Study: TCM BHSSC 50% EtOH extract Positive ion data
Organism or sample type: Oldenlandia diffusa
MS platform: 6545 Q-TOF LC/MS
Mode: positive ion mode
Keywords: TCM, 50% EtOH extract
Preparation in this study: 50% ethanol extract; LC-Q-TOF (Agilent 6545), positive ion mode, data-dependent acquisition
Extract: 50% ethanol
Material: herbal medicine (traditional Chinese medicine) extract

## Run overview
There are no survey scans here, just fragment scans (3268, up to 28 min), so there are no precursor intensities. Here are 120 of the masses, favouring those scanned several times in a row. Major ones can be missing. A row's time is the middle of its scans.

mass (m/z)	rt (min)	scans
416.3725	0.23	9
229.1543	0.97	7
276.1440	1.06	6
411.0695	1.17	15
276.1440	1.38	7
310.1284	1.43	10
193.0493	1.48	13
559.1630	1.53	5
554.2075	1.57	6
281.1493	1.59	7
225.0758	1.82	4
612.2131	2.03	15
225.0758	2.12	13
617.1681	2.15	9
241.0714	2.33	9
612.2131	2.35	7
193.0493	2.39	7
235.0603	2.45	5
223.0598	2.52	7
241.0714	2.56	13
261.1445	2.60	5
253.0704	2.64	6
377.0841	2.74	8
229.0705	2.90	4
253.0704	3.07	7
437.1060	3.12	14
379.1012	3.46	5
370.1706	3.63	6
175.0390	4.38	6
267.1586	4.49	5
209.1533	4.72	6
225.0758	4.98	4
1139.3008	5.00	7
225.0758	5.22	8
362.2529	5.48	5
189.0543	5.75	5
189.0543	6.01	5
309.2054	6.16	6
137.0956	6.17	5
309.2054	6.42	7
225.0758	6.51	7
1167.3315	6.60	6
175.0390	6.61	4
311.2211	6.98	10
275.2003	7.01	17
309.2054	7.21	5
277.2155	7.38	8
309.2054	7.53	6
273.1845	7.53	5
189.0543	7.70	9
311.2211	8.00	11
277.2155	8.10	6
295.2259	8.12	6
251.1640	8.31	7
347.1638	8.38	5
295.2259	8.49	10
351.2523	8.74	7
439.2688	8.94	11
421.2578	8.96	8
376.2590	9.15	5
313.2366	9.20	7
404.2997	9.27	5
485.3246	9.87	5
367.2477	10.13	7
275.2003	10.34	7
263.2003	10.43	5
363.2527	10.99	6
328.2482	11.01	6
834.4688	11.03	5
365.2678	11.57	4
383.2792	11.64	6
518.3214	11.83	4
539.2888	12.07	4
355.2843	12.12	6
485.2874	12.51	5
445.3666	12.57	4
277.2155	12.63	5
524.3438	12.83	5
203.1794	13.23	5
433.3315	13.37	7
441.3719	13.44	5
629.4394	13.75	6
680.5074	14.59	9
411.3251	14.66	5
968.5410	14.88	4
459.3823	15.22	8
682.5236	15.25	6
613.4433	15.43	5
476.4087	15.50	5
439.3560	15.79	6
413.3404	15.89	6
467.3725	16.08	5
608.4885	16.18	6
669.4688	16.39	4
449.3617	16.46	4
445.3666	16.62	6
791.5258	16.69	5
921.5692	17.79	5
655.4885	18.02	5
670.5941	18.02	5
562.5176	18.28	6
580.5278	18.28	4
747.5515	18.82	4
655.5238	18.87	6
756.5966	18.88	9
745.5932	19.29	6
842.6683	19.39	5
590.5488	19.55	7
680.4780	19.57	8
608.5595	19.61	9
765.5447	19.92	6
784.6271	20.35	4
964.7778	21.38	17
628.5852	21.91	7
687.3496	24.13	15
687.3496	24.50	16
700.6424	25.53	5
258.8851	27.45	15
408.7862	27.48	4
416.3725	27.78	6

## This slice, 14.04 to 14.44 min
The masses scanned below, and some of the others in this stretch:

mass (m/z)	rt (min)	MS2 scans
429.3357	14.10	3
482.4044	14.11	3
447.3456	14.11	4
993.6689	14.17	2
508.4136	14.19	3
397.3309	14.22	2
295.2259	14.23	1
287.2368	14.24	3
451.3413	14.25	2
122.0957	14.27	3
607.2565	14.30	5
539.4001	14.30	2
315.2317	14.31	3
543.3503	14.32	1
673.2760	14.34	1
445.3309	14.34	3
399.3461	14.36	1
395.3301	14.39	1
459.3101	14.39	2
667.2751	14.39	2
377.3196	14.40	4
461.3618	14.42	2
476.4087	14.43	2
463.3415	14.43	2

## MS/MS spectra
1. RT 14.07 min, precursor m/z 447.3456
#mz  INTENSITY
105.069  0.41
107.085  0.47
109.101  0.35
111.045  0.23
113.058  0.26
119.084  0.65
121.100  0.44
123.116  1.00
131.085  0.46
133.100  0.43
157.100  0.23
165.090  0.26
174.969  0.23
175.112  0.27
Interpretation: The ion is C28H47O4+. (p = 0.98).
Annotated peaks: 105.069 C8H9+ | 107.085 C8H11+ | 109.101 C8H13+ | 123.116 C9H15+ | 131.085 C10H11+ | 157.100 C12H13+ | 165.090 C10H13O2+

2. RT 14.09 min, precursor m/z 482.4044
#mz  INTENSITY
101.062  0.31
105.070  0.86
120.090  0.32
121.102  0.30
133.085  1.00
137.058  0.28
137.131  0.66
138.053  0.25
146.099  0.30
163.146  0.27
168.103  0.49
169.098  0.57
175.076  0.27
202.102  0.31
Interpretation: Fragments with one fitting formula: 105.070 C8H9+. No confident formula. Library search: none.

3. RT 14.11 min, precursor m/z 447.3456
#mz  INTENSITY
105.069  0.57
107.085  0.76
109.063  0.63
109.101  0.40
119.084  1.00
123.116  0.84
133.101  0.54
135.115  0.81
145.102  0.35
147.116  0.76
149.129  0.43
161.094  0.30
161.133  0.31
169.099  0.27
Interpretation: The ion is C28H47O4+. (p = 0.99).
Annotated peaks: 105.069 C8H9+ | 107.085 C8H11+ | 109.101 C8H13+ | 119.084 C9H11+ | 123.116 C9H15+ | 147.116 C11H15+ | 161.094 C11H13O+ | 169.099 C13H13+

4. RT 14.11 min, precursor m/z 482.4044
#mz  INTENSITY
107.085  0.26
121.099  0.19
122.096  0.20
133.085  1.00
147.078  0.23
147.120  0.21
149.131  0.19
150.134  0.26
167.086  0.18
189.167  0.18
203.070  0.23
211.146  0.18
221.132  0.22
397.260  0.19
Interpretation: Fragments with one fitting formula: 133.085 C6H13O3+, 122.096 C8H12N+, 107.085 C8H11+. No confident formula. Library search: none.

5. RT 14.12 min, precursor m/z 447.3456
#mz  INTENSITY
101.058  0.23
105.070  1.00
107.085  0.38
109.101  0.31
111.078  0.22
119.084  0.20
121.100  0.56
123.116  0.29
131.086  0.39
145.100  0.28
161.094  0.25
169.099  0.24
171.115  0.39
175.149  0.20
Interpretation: The ion is C28H47O4+. (p = 0.98).
Annotated peaks: 101.058 C5H9O2+ | 105.070 C8H9+ | 107.085 C8H11+ | 109.101 C8H13+ | 123.116 C9H15+ | 145.100 C11H13+ | 161.094 C11H13O+

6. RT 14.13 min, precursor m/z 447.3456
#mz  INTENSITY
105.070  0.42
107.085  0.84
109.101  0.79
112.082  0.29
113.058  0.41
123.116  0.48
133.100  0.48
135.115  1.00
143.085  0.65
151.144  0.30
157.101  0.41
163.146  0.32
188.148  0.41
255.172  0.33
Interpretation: The ion is C28H47O4+. (p = 0.99). Likely class: Steroids and steroid derivatives.
Annotated peaks: 105.070 C8H9+ | 107.085 C8H11+ | 109.101 C8H13+ | 123.116 C9H15+ | 135.115 C10H15+ | 143.085 C11H11+ | 157.101 C12H13+
Chance of each structure for C28H46O4 [M+H]+: C=C1C(=CC=C2CCCC3(C)C2CCC3C(C)OCCCCC(C)(C)O)CC(O)CC1O (0.10) | C=C1C(=CC=C2CCCC3(C)C2CCC3C(C)OCCC(O)(CC)CC)CC(O)CC1O (0.07) | C=C1C(=CC=C2CCCC3(C)C2CCC3C(C)COCCCC(C)(C)O)CC(O)CC1O (0.04) | not listed (0.79)

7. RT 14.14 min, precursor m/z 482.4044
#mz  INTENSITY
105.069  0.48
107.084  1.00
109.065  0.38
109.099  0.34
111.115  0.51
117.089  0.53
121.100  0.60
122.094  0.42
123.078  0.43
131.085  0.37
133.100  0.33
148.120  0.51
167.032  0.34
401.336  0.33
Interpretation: Fragments with one fitting formula: 131.085 C10H11+. No confident formula. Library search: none.

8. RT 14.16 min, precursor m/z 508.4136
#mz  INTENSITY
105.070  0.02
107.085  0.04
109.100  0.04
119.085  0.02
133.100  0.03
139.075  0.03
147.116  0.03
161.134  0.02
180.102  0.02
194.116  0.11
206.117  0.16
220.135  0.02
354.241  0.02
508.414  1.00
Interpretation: Tentative formulas, best first: C34H54NO2+ 0.76. Under C34H54NO2+: peaks explained: 354.241 C23H32NO2+, 206.117 C12H16NO2+, 194.116 C11H16NO2+, 180.102 C10H14NO2+, 147.116 C11H15+, 139.075 C8H11O2+, 119.085 C9H11+, 109.100 C8H13+, 107.085 C8H11+, 105.070 C8H9+. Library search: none.

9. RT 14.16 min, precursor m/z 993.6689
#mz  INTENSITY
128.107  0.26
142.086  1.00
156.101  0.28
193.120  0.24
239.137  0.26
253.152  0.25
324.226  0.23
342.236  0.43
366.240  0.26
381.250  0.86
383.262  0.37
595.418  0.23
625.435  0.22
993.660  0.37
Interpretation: Fragments with one fitting formula: 156.101 C8H14NO2+, 142.086 C7H12NO2+, 128.107 C7H14NO+. No confident formula. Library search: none.

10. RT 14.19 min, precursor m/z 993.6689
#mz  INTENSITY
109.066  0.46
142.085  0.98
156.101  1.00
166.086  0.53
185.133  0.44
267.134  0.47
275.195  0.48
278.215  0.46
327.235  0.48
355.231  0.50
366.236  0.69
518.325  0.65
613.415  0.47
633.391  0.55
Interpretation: Fragments with one fitting formula: 156.101 C8H14NO2+, 142.085 C7H12NO2+. No confident formula. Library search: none.

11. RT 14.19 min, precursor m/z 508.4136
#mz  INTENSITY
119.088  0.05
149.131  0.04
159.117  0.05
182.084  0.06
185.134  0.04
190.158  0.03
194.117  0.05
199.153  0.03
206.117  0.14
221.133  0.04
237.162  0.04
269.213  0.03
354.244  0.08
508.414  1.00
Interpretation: Fragments with one fitting formula: 149.131 C11H17+. No confident formula. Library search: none.

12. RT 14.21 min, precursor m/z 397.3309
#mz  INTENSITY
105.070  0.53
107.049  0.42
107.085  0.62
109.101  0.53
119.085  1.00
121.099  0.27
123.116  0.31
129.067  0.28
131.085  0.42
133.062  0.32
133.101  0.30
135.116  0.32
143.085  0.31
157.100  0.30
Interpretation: Tentative composition C24H45O4+. (p = 0.65).
Annotated peaks: 105.070 C8H9+ | 107.049 C7H7O+ | 107.085 C8H11+ | 109.101 C8H13+ | 119.085 C9H11+ | 123.116 C9H15+ | 131.085 C10H11+ | 135.116 C10H15+ | 143.085 C11H11+ | 157.100 C12H13+

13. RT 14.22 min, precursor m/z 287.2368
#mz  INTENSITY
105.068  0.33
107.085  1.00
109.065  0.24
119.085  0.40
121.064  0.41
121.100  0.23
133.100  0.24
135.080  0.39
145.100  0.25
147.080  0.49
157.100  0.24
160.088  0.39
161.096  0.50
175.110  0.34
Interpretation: C20H31O+; most likely C20H30O as [M+H]+. No structure assigned. (p = 0.83).
Annotated peaks: 107.085 C8H11+ | 109.065 C7H9O+ | 119.085 C9H11+ | 121.064 C8H9O+ | 135.080 C9H11O+ | 145.100 C11H13+ | 147.080 C10H11O+ | 157.100 C12H13+ | 160.088 C11H12O+• | 161.096 C11H13O+

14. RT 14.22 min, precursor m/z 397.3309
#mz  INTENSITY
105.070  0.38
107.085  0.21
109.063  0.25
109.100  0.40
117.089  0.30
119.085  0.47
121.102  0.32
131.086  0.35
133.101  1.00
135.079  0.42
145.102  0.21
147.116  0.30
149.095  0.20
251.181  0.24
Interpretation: Tentative composition C24H45O4+. (p = 0.59).
Annotated peaks: 107.085 C8H11+ | 109.100 C8H13+ | 119.085 C9H11+ | 135.079 C9H11O+ | 147.116 C11H15+ | 149.095 C10H13O+

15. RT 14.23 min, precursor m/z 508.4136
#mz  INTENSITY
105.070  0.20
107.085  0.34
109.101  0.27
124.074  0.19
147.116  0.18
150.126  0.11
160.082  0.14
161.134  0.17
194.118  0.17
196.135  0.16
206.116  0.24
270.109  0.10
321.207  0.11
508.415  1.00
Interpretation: Tentative formulas, best first: C34H54NO2+ 0.60. Under C34H54NO2+: peaks explained: 206.116 C12H16NO2+, 150.126 C10H16N+, 147.116 C11H15+, 124.074 C7H10NO+, 109.101 C8H13+, 107.085 C8H11+, 105.070 C8H9+. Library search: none.

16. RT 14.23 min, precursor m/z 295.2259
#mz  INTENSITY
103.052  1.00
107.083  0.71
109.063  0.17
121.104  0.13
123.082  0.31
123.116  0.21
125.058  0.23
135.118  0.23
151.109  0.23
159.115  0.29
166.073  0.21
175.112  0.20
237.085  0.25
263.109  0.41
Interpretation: Tentative composition C18H31O3+. This ion alone may not settle the call. Some main peaks are unassigned, so the spectrum may be mixed.

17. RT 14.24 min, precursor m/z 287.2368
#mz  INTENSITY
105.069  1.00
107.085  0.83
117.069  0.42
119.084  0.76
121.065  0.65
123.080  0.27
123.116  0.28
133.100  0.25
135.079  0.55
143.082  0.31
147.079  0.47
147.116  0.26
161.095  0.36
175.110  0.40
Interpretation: C20H31O+; most likely C20H30O as [M+H]+. No structure assigned. (p = 0.85).
Annotated peaks: 105.069 C8H9+ | 107.085 C8H11+ | 117.069 C9H9+ | 119.084 C9H11+ | 121.065 C8H9O+ | 123.080 C8H11O+ | 123.116 C9H15+ | 135.079 C9H11O+ | 147.079 C10H11O+ | 147.116 C11H15+ | 161.095 C11H13O+ | 175.110 C12H15O+

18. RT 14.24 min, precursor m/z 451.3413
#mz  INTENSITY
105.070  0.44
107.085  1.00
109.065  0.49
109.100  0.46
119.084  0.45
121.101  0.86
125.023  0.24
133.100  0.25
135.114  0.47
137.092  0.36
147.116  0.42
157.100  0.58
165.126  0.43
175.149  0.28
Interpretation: Tentative composition C27H47O5+. (p = 0.81).
Annotated peaks: 105.070 C8H9+ | 107.085 C8H11+ | 109.100 C8H13+ | 119.084 C9H11+ | 125.023 C6H5O3+ | 147.116 C11H15+ | 157.100 C12H13+ | 165.126 C11H17O+

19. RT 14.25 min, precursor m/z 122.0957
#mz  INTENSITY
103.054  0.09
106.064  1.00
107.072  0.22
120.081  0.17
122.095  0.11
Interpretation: Tentatively N,N-Dimethylaniline, CN(C)c1ccccc1 (C8H11N, [M+H]+). (p = 0.58). Likely class: Pyridines and derivatives.
Annotated peaks: 106.064 C7H8N+ loss of CH4 | 107.072 C7H9N+• | 122.095 C8H12N+ precursor
Chance of each structure for C8H11N [M+H]+: N,N-Dimethylaniline, CN(C)c1ccccc1 (0.58) | 2,4,6-Trimethylpyridine, Cc1cc(C)nc(C)c1 (0.05) | not listed (0.37)

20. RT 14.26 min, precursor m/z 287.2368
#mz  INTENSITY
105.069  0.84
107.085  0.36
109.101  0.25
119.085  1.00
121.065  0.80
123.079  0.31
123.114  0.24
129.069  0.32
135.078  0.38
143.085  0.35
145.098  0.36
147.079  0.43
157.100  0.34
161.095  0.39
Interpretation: C20H31O+; most likely C20H30O as [M+H]+. No structure assigned. (p = 0.83).
Annotated peaks: 105.069 C8H9+ | 107.085 C8H11+ | 109.101 C8H13+ | 119.085 C9H11+ | 121.065 C8H9O+ | 129.069 C10H9+ | 143.085 C11H11+ | 147.079 C10H11O+ | 157.100 C12H13+ | 161.095 C11H13O+

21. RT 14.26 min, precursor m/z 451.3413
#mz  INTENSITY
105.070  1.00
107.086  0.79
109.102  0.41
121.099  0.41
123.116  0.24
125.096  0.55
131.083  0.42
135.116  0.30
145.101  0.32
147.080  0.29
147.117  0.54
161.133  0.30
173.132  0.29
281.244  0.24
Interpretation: Tentative composition C27H47O5+. (p = 0.85).
Annotated peaks: 105.070 C8H9+ | 107.086 C8H11+ | 123.116 C9H15+ | 125.096 C8H13O+ | 135.116 C10H15+ | 145.101 C11H13+ | 147.080 C10H11O+ | 147.117 C11H15+ | 173.132 C13H17+

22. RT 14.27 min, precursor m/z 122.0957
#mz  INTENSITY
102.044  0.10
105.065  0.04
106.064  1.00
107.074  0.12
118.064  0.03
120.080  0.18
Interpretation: C8H12N+; most likely C8H11N as [M+H]+. No structure assigned. (p = 0.98). Likely class: Pyridines and derivatives.
Annotated peaks: 106.064 C7H8N+ loss of CH4
Chance of each structure for C8H11N [M+H]+: 2,4,6-Trimethylpyridine, Cc1cc(C)nc(C)c1 (0.12) | 2,4,5-trimethylpyridine, Cc1cc(C)c(C)cn1 (0.03) | 2,3,6-trimethylpyridine, Cc1ccc(C)c(C)n1 (0.03) | 2,3,4-trimethylpyridine, Cc1ccnc(C)c1C (0.03) | 2,3,5-Trimethylpyridine, Cc1cnc(C)c(C)c1 (0.03) | not listed (0.76)

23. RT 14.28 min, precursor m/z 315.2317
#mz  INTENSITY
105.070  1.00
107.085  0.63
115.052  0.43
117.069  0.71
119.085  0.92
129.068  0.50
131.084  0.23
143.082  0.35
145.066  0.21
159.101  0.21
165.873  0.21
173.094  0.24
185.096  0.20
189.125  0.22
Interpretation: The ion is C21H31O2+. (p = 0.96).
Annotated peaks: 105.070 C8H9+ | 107.085 C8H11+ | 117.069 C9H9+ | 119.085 C9H11+ | 131.084 C10H11+ | 173.094 C12H13O+ | 185.096 C13H13O+

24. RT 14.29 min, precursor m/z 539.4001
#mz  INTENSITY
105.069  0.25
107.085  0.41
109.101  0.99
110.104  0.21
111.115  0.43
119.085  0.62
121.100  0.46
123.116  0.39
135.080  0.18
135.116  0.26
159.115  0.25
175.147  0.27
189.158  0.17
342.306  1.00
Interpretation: Fragments with one fitting formula: 135.116 C10H15+, 135.080 C9H11O+, 123.116 C9H15+, 119.085 C9H11+, 109.101 C8H13+, 107.085 C8H11+. No confident formula. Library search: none.

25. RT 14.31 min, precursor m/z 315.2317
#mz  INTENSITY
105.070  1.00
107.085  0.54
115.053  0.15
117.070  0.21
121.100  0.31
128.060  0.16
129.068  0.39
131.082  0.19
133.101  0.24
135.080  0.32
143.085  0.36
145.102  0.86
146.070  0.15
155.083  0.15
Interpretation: Tentative composition C21H31O2+. This scan alone may not settle the call.

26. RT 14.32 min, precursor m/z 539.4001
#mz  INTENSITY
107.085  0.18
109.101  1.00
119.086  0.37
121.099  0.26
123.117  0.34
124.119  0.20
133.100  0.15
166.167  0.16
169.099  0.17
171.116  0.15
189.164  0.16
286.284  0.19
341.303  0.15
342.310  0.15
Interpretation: Fragments with one fitting formula: 171.116 C13H15+, 123.117 C9H15+, 109.101 C8H13+, 107.085 C8H11+. No confident formula. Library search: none.

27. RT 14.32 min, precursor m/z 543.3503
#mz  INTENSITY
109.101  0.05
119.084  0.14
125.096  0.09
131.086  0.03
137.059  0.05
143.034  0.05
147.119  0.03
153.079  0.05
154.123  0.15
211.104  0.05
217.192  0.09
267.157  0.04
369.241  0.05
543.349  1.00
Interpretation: Fragments with one fitting formula: 137.059 C8H9O2+, 125.096 C8H13O+, 119.084 C9H11+, 109.101 C8H13+. No confident formula. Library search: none.

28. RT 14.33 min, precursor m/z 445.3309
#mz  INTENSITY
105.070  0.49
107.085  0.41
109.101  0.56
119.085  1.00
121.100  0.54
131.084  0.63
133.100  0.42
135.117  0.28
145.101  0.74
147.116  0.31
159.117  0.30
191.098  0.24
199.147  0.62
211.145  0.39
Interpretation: Tentative composition C28H45O4+. (p = 0.88).
Annotated peaks: 105.070 C8H9+ | 107.085 C8H11+ | 109.101 C8H13+ | 119.085 C9H11+ | 135.117 C10H15+ | 145.101 C11H13+ | 147.116 C11H15+ | 199.147 C15H19+

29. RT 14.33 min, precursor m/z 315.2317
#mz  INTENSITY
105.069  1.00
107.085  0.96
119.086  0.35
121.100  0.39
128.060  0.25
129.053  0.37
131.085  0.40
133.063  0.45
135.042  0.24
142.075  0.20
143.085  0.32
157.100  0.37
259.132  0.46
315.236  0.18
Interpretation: Tentative composition C21H31O2+. (p = 0.88).
Annotated peaks: 105.069 C8H9+ | 107.085 C8H11+ | 119.086 C9H11+ | 128.060 C10H8+• | 131.085 C10H11+ | 133.063 C9H9O+ | 143.085 C11H11+ | 157.100 C12H13+

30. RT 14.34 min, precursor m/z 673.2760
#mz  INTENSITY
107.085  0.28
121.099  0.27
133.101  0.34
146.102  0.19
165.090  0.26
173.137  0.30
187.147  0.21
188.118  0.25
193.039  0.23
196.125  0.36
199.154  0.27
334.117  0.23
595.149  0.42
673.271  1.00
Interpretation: Fragments with one fitting formula: 107.085 C8H11+. No confident formula. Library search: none.

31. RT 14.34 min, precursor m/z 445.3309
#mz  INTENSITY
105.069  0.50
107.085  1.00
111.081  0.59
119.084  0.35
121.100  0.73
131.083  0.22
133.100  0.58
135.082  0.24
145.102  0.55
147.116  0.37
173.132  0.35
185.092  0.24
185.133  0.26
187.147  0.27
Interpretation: Tentative composition C28H45O4+. (p = 0.82).
Annotated peaks: 105.069 C8H9+ | 107.085 C8H11+ | 119.084 C9H11+ | 147.116 C11H15+ | 173.132 C13H17+ | 187.147 C14H19+

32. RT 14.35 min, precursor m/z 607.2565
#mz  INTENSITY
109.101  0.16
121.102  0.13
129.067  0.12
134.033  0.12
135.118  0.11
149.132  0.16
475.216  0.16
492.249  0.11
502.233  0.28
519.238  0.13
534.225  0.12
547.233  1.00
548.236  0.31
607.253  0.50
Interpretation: Neutral losses: C2H4O2 to 547.233. Fragments with one fitting formula: 149.132 C11H17+, 109.101 C8H13+. No confident formula. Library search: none.

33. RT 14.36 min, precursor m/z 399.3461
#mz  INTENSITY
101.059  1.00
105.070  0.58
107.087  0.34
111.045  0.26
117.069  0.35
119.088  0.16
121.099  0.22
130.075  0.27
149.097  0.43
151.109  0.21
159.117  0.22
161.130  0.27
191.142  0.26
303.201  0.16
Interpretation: Tentative composition C24H47O4+.

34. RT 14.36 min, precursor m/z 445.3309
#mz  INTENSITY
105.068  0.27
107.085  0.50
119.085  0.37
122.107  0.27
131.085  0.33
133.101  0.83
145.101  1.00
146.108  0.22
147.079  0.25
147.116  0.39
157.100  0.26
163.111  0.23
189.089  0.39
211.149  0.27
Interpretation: Tentative composition C28H45O4+. (p = 0.89).
Annotated peaks: 105.068 C8H9+ | 107.085 C8H11+ | 119.085 C9H11+ | 131.085 C10H11+ | 145.101 C11H13+ | 146.108 C11H14+• | 147.079 C10H11O+ | 147.116 C11H15+ | 157.100 C12H13+ | 163.111 C11H15O+

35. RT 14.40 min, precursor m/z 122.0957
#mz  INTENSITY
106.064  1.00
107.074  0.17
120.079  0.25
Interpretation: Tentatively N,N-Dimethylaniline, CN(C)c1ccccc1 (C8H11N, [M+H]+). (p = 0.58). Likely class: Pyridines and derivatives.
Annotated peaks: 106.064 C7H8N+ loss of CH4
Chance of each structure for C8H11N [M+H]+: N,N-Dimethylaniline, CN(C)c1ccccc1 (0.58) | 2,4,6-Trimethylpyridine, Cc1cc(C)nc(C)c1 (0.05) | not listed (0.37)

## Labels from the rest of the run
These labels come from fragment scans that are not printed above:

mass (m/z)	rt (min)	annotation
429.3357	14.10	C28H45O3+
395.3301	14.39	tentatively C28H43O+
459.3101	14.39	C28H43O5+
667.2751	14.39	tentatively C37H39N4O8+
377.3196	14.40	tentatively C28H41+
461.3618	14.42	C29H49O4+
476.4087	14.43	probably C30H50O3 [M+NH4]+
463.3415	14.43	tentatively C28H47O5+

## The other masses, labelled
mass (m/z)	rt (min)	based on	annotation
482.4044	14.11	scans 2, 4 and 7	unlabelled
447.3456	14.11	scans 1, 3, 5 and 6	C28H47O4+
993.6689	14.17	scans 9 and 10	unlabelled
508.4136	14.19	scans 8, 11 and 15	unlabelled
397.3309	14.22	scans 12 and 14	tentatively C24H45O4+
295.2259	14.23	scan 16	tentatively C18H31O3+ (the spectrum may be mixed)
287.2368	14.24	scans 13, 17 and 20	probably C20H30O [M+H]+
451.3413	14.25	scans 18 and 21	tentatively C27H47O5+
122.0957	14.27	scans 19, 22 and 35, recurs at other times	tentatively N,N-Dimethylaniline, C8H11N [M+H]+, usually a lab contaminant (perhaps background, or a peak's tail)
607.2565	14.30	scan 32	unlabelled
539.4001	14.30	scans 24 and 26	unlabelled
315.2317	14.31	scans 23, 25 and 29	C21H31O2+
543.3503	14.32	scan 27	unlabelled
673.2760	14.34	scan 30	unlabelled
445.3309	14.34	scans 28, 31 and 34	tentatively C28H45O4+
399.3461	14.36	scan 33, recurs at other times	tentatively C24H47O4+ (perhaps background, or a peak's tail)